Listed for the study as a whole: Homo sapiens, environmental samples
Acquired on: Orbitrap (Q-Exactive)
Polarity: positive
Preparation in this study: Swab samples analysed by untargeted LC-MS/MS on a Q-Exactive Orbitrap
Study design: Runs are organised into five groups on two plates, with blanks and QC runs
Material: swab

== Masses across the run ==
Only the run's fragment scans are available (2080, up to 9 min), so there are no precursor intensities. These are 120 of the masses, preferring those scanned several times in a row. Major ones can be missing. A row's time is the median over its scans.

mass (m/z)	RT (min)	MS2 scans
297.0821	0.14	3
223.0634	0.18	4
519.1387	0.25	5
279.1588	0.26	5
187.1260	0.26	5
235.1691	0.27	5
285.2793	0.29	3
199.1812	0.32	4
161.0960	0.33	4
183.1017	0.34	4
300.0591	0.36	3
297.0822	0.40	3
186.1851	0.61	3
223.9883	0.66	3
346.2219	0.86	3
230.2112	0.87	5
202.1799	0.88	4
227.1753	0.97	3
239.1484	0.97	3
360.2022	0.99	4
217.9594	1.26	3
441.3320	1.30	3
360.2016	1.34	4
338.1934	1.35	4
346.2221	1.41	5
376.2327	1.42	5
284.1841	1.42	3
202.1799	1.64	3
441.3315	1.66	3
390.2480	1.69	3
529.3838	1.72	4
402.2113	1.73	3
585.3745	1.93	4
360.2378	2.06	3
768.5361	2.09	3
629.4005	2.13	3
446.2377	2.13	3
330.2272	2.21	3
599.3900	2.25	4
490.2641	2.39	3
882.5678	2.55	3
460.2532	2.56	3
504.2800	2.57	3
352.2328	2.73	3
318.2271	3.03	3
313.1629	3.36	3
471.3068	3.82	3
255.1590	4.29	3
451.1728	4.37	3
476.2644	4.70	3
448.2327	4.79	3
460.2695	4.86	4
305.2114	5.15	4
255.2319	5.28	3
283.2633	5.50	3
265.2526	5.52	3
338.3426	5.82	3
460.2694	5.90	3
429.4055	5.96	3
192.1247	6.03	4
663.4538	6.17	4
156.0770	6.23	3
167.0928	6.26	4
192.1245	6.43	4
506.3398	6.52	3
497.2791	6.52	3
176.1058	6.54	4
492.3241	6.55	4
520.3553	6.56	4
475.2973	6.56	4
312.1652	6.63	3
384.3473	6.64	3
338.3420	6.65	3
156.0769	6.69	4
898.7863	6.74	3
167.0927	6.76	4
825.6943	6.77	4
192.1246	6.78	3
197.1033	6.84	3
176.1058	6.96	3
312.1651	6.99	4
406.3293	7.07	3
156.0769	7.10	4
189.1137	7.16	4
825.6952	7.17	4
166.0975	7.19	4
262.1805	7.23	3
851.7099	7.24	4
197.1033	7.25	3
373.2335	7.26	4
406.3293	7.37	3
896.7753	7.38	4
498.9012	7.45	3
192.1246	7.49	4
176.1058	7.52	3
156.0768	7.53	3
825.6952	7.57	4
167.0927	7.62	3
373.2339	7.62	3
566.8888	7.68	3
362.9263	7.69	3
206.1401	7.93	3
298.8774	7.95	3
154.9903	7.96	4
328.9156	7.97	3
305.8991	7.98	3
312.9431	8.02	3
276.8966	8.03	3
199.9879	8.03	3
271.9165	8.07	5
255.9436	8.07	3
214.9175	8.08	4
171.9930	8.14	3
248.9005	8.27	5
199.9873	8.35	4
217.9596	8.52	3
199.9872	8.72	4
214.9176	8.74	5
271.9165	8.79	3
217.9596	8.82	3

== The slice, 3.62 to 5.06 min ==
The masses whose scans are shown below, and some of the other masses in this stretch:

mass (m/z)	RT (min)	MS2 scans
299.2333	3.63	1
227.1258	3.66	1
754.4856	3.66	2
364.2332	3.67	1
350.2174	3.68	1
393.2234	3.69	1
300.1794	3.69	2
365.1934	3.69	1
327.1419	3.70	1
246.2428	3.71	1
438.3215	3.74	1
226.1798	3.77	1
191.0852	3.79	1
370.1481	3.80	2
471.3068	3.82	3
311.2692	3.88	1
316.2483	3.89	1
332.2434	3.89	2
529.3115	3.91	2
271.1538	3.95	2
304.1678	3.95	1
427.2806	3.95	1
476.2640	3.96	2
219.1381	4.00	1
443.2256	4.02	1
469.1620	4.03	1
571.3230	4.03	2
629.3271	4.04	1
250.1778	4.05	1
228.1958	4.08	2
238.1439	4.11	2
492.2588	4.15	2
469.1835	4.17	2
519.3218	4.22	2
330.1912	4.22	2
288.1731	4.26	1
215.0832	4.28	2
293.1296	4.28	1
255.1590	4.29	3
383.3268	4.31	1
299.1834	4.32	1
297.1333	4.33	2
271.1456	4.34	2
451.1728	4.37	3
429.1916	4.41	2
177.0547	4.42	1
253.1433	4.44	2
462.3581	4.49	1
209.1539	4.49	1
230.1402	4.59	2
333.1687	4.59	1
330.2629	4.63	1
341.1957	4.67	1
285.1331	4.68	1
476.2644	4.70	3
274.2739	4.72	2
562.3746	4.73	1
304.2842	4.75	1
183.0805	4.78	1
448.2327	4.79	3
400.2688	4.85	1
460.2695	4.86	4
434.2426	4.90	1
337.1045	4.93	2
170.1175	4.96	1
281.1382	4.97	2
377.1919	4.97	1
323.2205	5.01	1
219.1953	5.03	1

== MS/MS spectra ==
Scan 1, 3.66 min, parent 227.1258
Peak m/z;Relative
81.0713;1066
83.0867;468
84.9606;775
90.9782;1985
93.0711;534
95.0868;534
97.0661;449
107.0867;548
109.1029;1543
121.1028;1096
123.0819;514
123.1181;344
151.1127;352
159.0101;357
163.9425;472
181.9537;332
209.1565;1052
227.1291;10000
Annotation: No confident match or formula.

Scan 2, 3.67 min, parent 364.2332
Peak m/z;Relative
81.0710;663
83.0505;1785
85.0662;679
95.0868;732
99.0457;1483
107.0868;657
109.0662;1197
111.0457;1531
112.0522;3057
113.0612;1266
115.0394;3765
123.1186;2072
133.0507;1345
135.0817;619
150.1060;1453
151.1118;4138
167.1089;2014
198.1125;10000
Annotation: Fragments with one fitting formula: 115.0394 C5H7O3+. Ranked ion formulas (unconfirmed): C17H34NO7+ 0.29.

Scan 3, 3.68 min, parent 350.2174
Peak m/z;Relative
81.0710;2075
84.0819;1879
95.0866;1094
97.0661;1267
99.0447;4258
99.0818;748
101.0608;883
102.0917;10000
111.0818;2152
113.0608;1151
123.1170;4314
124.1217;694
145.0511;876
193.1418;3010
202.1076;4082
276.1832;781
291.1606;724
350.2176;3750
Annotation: Tentative composition C16H32NO7+. This spectrum alone may not be enough to confirm it.
Fragment ions: 350.2176 C16H32NO7+ (precursor); 202.1076 C9H16NO4+; 113.0608 C6H9O2+; 102.0917 C5H12NO+; 101.0608 C5H9O2+; 99.0447 C5H7O2+; 95.0866 C7H11+; 84.0819 C5H10N+; 81.0710 C6H9+

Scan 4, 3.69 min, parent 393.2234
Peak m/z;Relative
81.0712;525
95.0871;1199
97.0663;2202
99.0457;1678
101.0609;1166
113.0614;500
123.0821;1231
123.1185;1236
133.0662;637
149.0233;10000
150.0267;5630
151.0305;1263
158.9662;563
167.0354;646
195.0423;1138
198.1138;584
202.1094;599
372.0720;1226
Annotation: Tentative composition C20H34NaO6+. This scan alone may not settle the call. Some main peaks are unassigned, so the spectrum may be mixed.

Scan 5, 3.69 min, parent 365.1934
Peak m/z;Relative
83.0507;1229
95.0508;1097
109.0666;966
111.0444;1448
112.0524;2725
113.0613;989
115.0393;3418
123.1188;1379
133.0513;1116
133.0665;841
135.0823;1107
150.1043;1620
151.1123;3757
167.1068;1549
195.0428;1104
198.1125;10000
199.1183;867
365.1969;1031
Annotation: Tentative composition C18H30NaO6+. This scan alone may not settle the call.

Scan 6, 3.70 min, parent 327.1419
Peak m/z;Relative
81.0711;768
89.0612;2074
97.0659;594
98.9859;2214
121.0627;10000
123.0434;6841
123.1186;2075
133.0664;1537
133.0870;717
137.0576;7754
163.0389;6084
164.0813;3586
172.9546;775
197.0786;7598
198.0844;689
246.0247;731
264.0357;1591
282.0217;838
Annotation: Fragments with one fitting formula: 133.0870 C6H13O3+, 97.0659 C6H9O+. Ranked ion formulas (unconfirmed): C14H24NaO7+ 0.10.

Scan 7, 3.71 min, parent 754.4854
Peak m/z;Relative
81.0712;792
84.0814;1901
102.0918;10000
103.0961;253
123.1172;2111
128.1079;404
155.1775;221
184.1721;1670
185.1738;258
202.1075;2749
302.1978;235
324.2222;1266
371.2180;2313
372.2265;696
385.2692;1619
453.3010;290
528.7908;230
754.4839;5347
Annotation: Fragments with one fitting formula: 102.0918 C5H12NO+, 84.0814 C5H10N+. Possible markers: 84.0814 (lysine or pipecolate immonium).

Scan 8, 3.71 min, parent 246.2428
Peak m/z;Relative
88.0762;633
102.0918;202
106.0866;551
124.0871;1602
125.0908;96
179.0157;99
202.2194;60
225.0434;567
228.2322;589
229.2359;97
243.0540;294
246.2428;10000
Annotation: The ion is C14H32NO2+. This scan alone may not settle the call.

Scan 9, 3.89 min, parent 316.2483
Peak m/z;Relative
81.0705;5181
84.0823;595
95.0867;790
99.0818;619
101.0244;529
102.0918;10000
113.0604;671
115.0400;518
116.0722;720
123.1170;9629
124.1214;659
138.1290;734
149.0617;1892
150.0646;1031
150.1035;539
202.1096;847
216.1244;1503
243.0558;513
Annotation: The ion is C17H34NO4+.
Fragment ions: 216.1244 C10H18NO4+; 115.0400 C5H7O3+; 113.0604 C6H9O2+; 101.0244 C4H5O3+; 95.0867 C7H11+; 81.0705 C6H9+

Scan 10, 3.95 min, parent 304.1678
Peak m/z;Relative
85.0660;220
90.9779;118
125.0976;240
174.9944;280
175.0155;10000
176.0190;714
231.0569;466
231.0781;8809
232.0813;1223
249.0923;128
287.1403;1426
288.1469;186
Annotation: Likely formula C14H23O4P ([M+NH4]+, ion C14H27NO4P+).
Fragment ions: 287.1403 C14H24O4P+; 231.0781 C10H16O4P+; 175.0155 C6H8O4P+
Candidates for C14H23O4P [M+NH4]+, with the chance of each: dibutyl phenyl phosphate, CCCCOP(=O)(OCCCC)Oc1ccccc1, p=10%; (2,4-ditert-butylphenyl) dihydrogen phosphate, CC(C)(C)c1ccc(OP(=O)(O)O)c(C(C)(C)C)c1, p=9%; (3,5-ditert-butylphenyl) dihydrogen phosphate, CC(C)(C)c1cc(OP(=O)(O)O)cc(C(C)(C)C)c1, p=5%; none of these, p=76%

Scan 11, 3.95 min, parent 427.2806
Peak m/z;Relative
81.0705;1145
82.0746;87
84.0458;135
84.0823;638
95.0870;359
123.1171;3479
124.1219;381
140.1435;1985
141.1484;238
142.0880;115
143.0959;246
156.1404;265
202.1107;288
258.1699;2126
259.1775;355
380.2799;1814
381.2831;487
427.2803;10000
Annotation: Tentative composition C22H39N2O6+.
Fragment ions: 427.2803 C22H39N2O6+ (precursor); 258.1699 C13H24NO4+; 140.1435 C9H18N+; 81.0705 C6H9+

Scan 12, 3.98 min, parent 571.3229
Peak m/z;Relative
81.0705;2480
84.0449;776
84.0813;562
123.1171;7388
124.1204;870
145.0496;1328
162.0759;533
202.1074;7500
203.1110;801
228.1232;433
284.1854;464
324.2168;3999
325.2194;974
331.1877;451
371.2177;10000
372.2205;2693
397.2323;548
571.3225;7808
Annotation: Fragments with one fitting formula: 84.0813 C5H10N+, 84.0449 C4H6NO+, 81.0705 C6H9+.

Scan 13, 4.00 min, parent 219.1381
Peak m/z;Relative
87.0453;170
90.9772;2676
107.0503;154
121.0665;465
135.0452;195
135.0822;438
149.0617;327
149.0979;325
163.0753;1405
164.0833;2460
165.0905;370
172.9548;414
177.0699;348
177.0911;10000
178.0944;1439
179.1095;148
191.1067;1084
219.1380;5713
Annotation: Likely formula C14H18O2 ([M+H]+, ion C14H19O2+).
Fragment ions: 219.1380 C14H19O2+ (precursor); 191.1067 C12H15O2+; 177.0911 C11H13O2+; 164.0833 C10H12O2+•; 163.0753 C10H11O2+
Candidates for C14H18O2 [M+H]+, with the chance of each: 2,2,7,7-tetramethyl-3,6-dihydrofuro[3,2-g][1]benzofuran, CC1(C)Cc2ccc3c(c2O1)OC(C)(C)C3, p=22%; 2,2-dimethyl-7-(2-methylprop-2-enoxy)-3H-1-benzofuran, C=C(C)COc1cccc2c1OC(C)(C)C2, p=16%; 3,8-dimethyl-2,3,4,7,8,9-hexahydropyrano[2,3-g]chromene, CC1COc2cc3c(cc2C1)OCC(C)C3, p=6%; none of these, p=56%

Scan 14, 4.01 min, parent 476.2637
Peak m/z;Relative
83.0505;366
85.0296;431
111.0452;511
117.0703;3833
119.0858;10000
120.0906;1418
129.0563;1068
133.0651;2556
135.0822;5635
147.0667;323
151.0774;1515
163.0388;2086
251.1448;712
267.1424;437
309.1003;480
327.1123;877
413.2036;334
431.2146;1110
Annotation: Fragments with one fitting formula: 119.0858 C9H11+, 117.0703 C9H9+, 111.0452 C6H7O2+.

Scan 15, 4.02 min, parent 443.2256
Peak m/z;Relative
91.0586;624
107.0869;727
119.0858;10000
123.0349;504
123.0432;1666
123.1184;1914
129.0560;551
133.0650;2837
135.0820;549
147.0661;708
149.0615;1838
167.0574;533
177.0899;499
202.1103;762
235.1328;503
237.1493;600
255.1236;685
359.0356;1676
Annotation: Tentative composition C20H36NaO9+. Another ion of the same compound would help confirm this.
Fragment ions: 255.1236 C13H19O5+; 237.1493 C14H21O3+; 235.1328 C14H19O3+; 177.0899 C9H14NaO2+; 147.0661 C6H11O4+; 133.0650 C9H9O+; 119.0858 C9H11+

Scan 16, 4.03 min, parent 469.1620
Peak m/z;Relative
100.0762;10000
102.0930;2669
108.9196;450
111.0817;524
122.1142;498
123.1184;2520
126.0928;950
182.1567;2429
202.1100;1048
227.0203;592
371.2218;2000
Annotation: Tentative composition C24H30KO7+. Another ion of the same compound would help confirm this. Some main peaks are unassigned, so the spectrum may be mixed.

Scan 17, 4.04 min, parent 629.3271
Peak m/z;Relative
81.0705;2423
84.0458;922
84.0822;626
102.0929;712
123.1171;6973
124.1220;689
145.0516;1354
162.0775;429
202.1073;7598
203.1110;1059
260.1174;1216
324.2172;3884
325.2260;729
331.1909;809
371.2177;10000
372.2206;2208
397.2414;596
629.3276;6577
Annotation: Fragments with one fitting formula: 81.0705 C6H9+.

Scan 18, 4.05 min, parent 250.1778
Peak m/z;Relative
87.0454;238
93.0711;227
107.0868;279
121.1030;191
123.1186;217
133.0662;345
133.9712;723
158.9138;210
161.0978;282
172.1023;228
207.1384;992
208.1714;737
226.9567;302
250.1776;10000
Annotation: The ion is C13H25NNaO2+. Another ion of the same compound would help confirm this.

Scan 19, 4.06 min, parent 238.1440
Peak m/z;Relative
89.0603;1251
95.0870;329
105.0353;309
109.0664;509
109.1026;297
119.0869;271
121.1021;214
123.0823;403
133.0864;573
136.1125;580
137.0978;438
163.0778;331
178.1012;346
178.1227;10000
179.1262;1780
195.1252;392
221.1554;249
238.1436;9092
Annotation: The ion is C13H20NO3+. This scan alone may not settle the call.
Fragment ions: 238.1436 C13H20NO3+ (precursor); 178.1227 C11H16NO+; 136.1125 C9H14N+

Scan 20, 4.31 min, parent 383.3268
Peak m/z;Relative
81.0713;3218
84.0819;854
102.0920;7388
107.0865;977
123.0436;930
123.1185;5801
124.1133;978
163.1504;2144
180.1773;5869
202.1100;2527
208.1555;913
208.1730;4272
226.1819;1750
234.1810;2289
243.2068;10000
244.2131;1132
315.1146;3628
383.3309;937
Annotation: Tentative composition C22H43N2O3+.

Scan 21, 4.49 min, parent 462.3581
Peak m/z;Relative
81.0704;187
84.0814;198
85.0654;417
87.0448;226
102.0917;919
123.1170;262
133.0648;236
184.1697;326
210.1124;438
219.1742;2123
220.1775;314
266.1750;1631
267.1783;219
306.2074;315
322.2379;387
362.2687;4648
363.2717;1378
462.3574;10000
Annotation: Likely formula C28H47NO4 ([M+H]+, ion C28H48NO4+).
Fragment ions: 462.3574 C28H48NO4+ (precursor); 362.2687 C22H36NO3+; 322.2379 C19H32NO3+; 306.2074 C18H28NO3+; 266.1750 C15H24NO3+; 219.1742 C15H23O+; 210.1124 C11H16NO3+; 184.1697 C11H22NO+; 133.0648 C9H9O+; 102.0917 C5H12NO+; 87.0448 C4H7O2+; 85.0654 C5H9O+; 84.0814 C5H10N+; 81.0704 C6H9+
Candidates for C28H47NO4 [M+H]+, with the chance of each: CC(C)(C)c1cc(CCC(=O)OCCN2C(C)(C)CC(O)CC2(C)C)cc(C(C)(C)C)c1O (in silico), p=18%; CC(C)(C)c1cc(CCC(=O)OC2CC(C)(C)N(CCO)C(C)(C)C2)cc(C(C)(C)C)c1O, p=6%; CCCCc1cc(CCC(=O)OCCN2C(C)(C)CC(O)CC2(C)C)cc(CCCC)c1O, p=5%; none of these, p=71%

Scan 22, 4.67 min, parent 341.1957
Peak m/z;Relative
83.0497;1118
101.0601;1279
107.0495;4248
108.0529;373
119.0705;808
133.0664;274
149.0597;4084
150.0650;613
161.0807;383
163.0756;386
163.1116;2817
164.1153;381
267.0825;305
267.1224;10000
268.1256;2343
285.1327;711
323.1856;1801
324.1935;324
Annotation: The ion is C18H29O6+. Likely class: Benzene and substituted derivatives.
Fragment ions: 323.1856 C18H27O5+; 285.1327 C14H21O6+; 267.1224 C14H19O5+; 163.1116 C11H15O+; 149.0597 C9H9O2+; 119.0705 C5H11O3+; 107.0495 C7H7O+; 101.0601 C5H9O2+; 83.0497 C5H7O+

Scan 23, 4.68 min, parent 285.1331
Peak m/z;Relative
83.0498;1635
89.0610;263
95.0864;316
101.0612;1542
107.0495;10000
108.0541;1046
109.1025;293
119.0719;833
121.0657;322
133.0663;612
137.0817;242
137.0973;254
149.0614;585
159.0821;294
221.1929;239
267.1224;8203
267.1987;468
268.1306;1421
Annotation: Likely formula C14H20O6 ([M+H]+, ion C14H21O6+). Likely class: Fatty Acyls.
Fragment ions: 268.1306 C14H20O5+•; 267.1224 C14H19O5+; 107.0495 C7H7O+; 83.0498 C5H7O+
Candidates for C14H20O6 [M+H]+, with the chance of each: O=C(CCc1ccc(O)cc1)OCC(CO)(CO)CO (in silico), p=18%; none of these, p=82%

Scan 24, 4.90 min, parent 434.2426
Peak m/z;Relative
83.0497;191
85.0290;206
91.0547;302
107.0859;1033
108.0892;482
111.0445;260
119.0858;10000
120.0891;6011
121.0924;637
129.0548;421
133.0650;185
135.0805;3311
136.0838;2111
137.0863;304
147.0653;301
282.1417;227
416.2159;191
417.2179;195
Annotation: Fragments with one fitting formula: 119.0858 C9H11+, 107.0859 C8H11+. Ranked ion formulas (unconfirmed): C26H32N3O3+ 0.26; C19H37N3O6P+ 0.09.

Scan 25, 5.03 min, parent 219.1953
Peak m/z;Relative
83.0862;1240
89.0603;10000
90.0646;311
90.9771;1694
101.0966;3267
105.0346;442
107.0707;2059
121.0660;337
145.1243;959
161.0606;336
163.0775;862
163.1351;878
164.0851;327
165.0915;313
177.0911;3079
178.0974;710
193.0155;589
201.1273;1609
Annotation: Likely formula C12H26O3 ([M+H]+, ion C12H27O3+). Likely class: Organooxygen compounds.
Fragment ions: 107.0707 C4H11O3+; 101.0966 C6H13O+; 83.0862 C6H11+
Candidates for C12H26O3 [M+H]+, with the chance of each: 1-[2-(2-butoxyethoxy)ethoxy]butane, CCCCOCCOCCOCCCC, p=49%; none of these, p=51%

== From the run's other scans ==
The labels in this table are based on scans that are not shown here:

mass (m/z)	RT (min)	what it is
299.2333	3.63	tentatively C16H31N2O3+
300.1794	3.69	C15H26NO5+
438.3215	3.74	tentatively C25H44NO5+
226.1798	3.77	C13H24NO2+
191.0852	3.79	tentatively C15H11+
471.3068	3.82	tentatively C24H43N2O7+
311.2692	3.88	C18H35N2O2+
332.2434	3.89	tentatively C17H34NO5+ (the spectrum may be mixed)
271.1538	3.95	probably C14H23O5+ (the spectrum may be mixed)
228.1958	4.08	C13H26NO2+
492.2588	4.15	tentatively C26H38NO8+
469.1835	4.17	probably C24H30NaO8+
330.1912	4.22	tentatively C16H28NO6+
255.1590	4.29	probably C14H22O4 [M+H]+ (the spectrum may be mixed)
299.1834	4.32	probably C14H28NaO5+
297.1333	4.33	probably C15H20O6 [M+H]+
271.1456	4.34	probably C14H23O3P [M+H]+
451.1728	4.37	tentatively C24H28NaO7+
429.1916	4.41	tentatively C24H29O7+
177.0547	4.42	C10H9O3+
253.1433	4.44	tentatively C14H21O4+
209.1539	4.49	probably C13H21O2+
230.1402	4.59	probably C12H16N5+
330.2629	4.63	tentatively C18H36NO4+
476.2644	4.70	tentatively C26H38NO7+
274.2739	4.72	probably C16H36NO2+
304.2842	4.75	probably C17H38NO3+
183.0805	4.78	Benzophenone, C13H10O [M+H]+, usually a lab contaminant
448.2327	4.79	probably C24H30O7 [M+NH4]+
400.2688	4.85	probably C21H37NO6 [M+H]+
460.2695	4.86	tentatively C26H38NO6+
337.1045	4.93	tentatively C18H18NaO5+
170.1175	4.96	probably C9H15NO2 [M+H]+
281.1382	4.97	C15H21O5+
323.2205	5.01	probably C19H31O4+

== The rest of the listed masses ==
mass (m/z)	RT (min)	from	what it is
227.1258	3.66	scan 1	no label
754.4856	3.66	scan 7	no label
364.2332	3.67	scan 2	no label
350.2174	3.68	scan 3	tentatively C16H32NO7+
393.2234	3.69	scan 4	tentatively C20H34NaO6+ (the spectrum may be mixed)
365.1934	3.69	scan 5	tentatively C18H30NaO6+
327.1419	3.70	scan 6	no label
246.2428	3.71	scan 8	probably C14H32NO2+
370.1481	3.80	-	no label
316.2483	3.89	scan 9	C17H34NO4+
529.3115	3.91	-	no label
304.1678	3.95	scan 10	probably C14H23O4P [M+NH4]+
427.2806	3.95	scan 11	tentatively C22H39N2O6+
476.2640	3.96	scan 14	no label
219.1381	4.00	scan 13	probably C14H18O2 [M+H]+
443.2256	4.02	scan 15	tentatively C20H36NaO9+
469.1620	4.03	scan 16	tentatively C24H30KO7+ (the spectrum may be mixed)
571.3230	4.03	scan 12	no label
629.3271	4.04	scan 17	no label
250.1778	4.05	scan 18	probably C13H25NNaO2+
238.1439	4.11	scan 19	probably C13H20NO3+
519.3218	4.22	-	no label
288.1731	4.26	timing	probably [M+NH4]+ of the molecule that gives 271.1456 (C14H23O3P)
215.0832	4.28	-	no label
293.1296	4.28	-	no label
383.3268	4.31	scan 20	tentatively C22H43N2O3+
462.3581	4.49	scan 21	probably C28H47NO4 [M+H]+
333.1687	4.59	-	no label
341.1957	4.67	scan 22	C18H29O6+
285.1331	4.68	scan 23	probably C14H20O6 [M+H]+
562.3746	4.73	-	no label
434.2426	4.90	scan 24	no label
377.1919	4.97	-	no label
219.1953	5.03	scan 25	probably C12H26O3 [M+H]+

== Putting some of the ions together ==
- At 4.34 min, 2 masses probably come from one molecule, C14H23O3P: 271.1456 [M+H]+ and 288.1731 [M+NH4]+.